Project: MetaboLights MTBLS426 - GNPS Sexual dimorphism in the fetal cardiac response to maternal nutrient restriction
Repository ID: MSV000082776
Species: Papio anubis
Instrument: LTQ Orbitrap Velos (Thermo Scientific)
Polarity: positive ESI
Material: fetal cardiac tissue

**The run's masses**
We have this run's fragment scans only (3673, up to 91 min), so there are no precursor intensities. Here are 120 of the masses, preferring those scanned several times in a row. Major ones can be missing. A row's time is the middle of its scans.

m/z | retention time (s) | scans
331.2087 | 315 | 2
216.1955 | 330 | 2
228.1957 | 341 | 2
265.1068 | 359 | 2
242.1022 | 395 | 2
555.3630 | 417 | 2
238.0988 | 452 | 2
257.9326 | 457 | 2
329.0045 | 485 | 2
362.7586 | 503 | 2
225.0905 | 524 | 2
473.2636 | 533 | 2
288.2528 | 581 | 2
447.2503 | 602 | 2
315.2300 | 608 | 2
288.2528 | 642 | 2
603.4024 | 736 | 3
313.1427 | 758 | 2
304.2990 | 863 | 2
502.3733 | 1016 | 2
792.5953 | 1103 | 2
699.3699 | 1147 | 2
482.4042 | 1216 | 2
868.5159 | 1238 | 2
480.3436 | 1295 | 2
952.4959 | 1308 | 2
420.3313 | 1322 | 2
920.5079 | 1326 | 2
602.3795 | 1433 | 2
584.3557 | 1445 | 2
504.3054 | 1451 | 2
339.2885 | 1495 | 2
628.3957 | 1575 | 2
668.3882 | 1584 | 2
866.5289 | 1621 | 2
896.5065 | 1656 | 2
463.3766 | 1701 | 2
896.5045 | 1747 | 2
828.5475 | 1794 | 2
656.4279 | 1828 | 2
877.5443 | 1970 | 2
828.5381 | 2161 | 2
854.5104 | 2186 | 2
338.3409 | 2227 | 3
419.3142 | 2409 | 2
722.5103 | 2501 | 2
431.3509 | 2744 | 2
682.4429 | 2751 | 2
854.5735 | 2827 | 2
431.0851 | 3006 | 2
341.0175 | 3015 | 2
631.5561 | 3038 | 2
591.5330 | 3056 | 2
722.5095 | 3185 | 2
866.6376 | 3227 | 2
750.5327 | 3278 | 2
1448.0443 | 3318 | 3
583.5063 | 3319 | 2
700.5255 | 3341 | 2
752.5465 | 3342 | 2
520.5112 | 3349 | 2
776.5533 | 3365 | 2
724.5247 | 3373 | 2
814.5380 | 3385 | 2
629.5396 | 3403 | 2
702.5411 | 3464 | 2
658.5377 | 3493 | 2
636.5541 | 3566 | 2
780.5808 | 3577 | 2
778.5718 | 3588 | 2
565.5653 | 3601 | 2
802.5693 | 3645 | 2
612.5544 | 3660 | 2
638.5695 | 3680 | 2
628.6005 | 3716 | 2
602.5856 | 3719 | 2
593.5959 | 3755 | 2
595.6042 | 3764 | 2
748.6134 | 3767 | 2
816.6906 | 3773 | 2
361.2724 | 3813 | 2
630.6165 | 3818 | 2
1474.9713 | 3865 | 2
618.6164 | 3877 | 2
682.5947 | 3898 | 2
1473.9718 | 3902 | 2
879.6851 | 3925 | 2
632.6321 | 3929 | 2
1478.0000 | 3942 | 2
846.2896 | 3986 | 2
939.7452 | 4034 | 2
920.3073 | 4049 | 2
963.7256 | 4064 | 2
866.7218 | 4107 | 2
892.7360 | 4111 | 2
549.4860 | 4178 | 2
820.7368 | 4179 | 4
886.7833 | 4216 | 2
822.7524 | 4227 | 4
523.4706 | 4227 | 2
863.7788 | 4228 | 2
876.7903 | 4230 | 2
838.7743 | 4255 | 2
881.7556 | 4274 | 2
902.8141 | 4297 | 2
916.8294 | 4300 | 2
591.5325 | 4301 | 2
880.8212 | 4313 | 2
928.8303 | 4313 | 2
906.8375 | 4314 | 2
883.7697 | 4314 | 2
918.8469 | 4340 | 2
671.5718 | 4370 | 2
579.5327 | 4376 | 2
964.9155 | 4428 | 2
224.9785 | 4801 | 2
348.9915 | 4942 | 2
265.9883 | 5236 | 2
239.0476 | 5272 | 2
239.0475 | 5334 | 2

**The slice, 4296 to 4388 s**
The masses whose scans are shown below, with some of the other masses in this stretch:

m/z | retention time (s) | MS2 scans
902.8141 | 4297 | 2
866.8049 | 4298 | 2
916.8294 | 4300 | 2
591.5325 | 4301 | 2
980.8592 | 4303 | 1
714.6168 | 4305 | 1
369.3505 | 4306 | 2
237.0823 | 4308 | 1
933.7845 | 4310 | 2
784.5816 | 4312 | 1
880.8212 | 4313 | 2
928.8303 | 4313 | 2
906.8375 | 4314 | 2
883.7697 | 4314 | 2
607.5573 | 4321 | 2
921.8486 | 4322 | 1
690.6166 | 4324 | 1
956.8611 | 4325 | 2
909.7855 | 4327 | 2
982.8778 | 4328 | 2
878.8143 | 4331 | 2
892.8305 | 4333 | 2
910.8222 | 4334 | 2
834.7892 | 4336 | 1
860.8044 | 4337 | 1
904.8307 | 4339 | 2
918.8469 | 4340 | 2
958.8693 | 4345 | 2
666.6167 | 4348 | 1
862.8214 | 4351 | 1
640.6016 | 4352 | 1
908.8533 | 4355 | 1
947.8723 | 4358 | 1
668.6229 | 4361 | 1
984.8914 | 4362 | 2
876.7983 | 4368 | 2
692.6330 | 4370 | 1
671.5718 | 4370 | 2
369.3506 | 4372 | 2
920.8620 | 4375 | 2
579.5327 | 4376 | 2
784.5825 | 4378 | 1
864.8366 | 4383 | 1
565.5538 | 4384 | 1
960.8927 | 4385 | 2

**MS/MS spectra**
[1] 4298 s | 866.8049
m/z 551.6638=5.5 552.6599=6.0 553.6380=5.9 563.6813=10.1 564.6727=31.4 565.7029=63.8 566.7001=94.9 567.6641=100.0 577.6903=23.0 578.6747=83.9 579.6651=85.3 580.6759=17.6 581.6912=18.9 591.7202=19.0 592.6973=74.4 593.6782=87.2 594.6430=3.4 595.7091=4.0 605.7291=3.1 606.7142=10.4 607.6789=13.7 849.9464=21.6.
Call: Tentative composition C54H106NO6+. What was isolated is the M+2 isotope of that ion.

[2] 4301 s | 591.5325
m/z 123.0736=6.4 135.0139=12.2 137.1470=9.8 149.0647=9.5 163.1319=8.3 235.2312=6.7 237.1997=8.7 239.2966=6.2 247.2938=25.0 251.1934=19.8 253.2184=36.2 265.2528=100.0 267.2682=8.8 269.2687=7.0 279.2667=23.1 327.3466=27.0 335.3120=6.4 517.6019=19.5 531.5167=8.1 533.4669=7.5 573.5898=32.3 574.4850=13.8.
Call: Assigned product ions: 279.2667 C19H35O+, 267.2682 C18H35O+, 265.2528 C18H33O+, 163.1319 C8H19O3+. Tentative composition C38H71O4+.

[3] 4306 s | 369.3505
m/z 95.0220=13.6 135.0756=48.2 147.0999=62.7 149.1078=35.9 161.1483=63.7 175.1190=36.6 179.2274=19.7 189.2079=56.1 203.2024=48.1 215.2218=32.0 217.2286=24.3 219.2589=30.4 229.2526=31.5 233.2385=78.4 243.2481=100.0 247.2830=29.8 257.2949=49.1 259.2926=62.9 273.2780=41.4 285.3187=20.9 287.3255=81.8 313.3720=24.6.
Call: The ion is C27H45+. This scan alone may not settle the call. Much of the strong signal is not assigned to this ion.

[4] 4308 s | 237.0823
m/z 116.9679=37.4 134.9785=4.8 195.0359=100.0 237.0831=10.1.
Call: Likely inorganic or metal-containing ion. Confidence 0.93.

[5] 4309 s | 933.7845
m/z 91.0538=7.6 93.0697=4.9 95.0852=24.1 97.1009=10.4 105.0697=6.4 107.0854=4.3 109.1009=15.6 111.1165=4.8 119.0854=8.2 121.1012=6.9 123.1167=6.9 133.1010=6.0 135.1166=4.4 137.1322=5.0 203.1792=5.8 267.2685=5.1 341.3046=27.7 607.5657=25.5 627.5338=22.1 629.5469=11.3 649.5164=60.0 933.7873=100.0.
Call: Tentative composition C59H106NaO6+.

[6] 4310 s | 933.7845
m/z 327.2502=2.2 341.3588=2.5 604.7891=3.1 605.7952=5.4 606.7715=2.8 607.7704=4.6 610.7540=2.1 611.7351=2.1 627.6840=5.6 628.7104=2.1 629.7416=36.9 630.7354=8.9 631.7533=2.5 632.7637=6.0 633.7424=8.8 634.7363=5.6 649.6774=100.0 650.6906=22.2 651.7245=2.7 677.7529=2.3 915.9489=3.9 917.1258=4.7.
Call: The ion is C59H106NaO6+. Another ion of the same compound would help confirm this.

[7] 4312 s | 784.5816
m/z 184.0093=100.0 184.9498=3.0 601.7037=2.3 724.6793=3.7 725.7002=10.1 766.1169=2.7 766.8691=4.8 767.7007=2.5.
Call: Tentative composition C44H83NO8P+.

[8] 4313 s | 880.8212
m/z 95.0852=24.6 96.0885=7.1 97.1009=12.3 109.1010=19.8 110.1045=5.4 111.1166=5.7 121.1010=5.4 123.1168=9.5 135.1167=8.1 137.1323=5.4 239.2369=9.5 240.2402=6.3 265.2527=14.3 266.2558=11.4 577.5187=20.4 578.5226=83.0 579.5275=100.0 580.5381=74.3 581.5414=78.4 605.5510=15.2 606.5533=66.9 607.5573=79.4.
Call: Small ions: 135.1167 C10H15+, 123.1168 C9H15+, 109.1010 C8H13+, 97.1009 C7H13+, 95.0852 C7H11+.

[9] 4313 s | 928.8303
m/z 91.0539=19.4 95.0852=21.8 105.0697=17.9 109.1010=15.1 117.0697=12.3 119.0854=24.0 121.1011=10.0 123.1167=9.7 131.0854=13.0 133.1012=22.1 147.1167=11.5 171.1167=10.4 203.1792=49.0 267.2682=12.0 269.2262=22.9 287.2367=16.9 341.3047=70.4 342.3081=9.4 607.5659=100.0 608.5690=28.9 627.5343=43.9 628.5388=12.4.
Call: Lipid: TG 56:4 (C59H106O6, [M+NH4]+). Sum composition; the individual chains are not resolved.

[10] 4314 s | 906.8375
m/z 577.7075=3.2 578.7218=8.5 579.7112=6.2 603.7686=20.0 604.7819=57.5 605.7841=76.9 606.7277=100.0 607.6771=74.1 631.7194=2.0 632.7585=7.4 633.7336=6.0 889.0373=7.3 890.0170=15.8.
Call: Tentative composition C57H110NO6+. What was isolated is the M+2 isotope of that ion.

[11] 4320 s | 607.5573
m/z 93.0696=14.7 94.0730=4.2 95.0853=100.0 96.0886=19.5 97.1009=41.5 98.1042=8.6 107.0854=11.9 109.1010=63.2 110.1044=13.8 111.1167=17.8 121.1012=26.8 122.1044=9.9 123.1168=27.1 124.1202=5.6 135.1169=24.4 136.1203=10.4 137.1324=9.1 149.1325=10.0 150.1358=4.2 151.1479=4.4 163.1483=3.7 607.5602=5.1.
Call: Small ions: 123.1168 C9H15+, 121.1012 C9H13+, 109.1010 C8H13+, 97.1009 C7H13+, 95.0853 C7H11+.

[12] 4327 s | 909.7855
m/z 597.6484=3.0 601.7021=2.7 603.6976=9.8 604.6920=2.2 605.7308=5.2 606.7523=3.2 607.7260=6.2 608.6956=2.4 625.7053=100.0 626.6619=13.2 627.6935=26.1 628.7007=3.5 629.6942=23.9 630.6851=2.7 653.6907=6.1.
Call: The ion is C57H106NaO6+. This scan alone may not settle the call.

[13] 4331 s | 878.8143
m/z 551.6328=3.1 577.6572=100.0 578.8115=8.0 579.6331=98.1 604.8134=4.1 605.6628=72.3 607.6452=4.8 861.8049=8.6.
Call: Tentative composition C55H108NO6+.

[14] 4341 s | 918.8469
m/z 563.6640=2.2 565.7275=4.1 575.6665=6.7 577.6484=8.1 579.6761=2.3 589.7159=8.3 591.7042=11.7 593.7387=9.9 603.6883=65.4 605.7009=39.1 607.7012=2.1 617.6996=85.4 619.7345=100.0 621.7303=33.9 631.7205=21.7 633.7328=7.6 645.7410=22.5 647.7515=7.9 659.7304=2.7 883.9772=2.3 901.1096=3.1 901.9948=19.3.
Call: Tentative composition C58H112NO6+.

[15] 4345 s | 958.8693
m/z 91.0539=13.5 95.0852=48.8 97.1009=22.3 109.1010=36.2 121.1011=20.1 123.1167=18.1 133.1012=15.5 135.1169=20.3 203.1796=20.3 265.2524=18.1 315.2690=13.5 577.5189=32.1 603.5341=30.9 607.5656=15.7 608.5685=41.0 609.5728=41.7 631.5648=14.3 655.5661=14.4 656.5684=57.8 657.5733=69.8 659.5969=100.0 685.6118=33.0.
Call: Tentative composition C61H114NO6+.

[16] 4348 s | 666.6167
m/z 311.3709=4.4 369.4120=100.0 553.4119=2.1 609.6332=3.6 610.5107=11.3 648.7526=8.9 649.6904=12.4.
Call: Tentative composition C45H80NO2+. Another ion of the same compound would help confirm this.

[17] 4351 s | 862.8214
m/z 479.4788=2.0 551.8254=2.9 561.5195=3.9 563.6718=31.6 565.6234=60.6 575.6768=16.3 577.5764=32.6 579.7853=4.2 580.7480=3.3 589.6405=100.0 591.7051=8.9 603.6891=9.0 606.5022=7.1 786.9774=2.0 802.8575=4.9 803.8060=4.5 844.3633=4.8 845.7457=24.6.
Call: Tentative composition C55H108NO5+. This scan alone may not settle the call.

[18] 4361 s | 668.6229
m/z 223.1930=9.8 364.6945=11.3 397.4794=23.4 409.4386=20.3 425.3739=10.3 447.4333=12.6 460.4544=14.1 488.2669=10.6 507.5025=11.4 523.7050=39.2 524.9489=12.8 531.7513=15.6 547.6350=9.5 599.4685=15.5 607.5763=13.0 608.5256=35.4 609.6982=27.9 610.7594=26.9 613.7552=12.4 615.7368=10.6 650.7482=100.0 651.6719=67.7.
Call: Likely inorganic or metal-containing ion. Confidence 0.65.

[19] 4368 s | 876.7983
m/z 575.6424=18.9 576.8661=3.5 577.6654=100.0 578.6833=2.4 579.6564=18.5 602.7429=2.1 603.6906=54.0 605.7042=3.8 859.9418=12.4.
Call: The ion is C55H106NO6+. This scan alone may not settle the call.

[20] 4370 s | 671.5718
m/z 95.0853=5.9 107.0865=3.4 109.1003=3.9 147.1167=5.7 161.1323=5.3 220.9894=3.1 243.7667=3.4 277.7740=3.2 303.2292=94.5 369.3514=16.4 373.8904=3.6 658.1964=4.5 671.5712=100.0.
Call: Tentatively the lipid CE 18:2 (C45H76O2, [M+Na]+). Confidence 0.56.

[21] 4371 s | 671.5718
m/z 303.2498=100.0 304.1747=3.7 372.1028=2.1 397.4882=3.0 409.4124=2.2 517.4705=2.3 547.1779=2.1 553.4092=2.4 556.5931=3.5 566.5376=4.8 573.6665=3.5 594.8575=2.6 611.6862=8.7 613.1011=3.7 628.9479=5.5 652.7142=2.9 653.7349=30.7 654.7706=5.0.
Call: The ion is C45H76NaO2+. This scan alone may not settle the call. Much of the strong signal is not assigned to this ion.

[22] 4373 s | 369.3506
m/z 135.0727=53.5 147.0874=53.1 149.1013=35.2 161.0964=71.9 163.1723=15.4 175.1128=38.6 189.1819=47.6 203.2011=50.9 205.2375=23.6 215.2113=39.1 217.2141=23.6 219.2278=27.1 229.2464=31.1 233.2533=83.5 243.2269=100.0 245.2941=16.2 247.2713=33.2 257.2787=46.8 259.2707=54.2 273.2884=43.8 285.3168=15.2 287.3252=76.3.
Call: The ion is C27H45+. This scan alone may not settle the call. Much of the strong signal is not assigned to this ion.

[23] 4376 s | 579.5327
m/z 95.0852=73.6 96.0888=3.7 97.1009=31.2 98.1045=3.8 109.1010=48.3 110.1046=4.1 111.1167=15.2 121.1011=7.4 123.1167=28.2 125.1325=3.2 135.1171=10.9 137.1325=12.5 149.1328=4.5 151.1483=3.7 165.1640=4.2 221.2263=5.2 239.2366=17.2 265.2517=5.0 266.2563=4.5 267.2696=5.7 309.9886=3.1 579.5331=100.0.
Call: Tentative composition C37H71O4+.

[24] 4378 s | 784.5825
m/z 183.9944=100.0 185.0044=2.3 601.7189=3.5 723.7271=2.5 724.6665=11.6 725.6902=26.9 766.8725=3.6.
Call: Likely the lipid PC 36:3 (C44H82NO8P, [M+H]+). Confidence 0.73.

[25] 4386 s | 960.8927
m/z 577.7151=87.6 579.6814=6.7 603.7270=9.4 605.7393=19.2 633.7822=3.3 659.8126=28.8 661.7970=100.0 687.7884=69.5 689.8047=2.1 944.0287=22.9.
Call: Tentative composition C61H118NO6+.

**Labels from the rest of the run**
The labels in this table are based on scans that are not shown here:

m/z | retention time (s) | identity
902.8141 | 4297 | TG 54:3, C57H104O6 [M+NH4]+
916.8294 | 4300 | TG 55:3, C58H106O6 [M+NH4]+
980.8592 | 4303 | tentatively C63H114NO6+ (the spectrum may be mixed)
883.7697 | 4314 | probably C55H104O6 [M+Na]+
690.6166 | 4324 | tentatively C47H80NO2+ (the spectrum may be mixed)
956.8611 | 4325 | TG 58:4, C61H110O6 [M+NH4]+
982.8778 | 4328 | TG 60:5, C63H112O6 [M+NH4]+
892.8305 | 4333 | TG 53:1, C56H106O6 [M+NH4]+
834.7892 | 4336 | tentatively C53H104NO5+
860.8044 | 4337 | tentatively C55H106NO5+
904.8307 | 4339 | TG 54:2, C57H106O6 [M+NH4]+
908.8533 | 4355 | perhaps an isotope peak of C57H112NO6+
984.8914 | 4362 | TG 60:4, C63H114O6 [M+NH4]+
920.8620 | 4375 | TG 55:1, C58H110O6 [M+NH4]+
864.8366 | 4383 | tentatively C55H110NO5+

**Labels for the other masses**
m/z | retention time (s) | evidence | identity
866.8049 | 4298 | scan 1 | perhaps an isotope peak of C54H106NO6+
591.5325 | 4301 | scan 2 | tentatively C38H71O4+
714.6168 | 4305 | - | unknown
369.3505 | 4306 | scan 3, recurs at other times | probably C27H45+ (the spectrum may be mixed) (perhaps background, or a peak's tail)
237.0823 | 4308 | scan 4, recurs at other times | probably an inorganic or metal-containing ion (perhaps background, or a peak's tail)
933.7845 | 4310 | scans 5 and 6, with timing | probably [M+Na]+ of the molecule that gives 928.8303 (TG 56:4)
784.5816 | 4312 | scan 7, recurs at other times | tentatively C44H83NO8P+ (perhaps background, or a peak's tail)
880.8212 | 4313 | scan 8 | unknown
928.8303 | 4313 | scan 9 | TG 56:4, C59H106O6 [M+NH4]+
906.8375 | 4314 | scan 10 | perhaps an isotope peak of C57H110NO6+
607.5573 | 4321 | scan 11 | unknown
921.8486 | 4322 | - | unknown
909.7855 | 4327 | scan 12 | probably C57H106NaO6+
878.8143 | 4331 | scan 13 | tentatively C55H108NO6+
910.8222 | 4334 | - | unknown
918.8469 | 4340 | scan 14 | tentatively C58H112NO6+
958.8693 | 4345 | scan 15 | perhaps an isotope peak of C61H114NO6+
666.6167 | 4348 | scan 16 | tentatively C45H80NO2+
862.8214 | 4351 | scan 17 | tentatively C55H108NO5+
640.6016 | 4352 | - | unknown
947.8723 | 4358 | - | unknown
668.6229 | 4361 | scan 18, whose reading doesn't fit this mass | unknown
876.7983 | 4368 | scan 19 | probably C55H106NO6+
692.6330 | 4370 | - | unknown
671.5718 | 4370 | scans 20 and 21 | tentatively CE 18:2, C45H76O2 [M+Na]+
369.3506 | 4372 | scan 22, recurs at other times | probably C27H45+ (the spectrum may be mixed) (perhaps background, or a peak's tail)
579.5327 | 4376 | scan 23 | tentatively C37H71O4+
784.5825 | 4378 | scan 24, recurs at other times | likely PC 36:3, C44H82NO8P [M+H]+ (perhaps background, or a peak's tail)
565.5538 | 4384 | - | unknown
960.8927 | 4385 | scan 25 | tentatively C61H118NO6+

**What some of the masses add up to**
- At 4313 s, 2 masses probably come from one molecule, TG 56:4 (C59H106O6): 928.8303 [M+NH4]+ and 933.7845 [M+Na]+.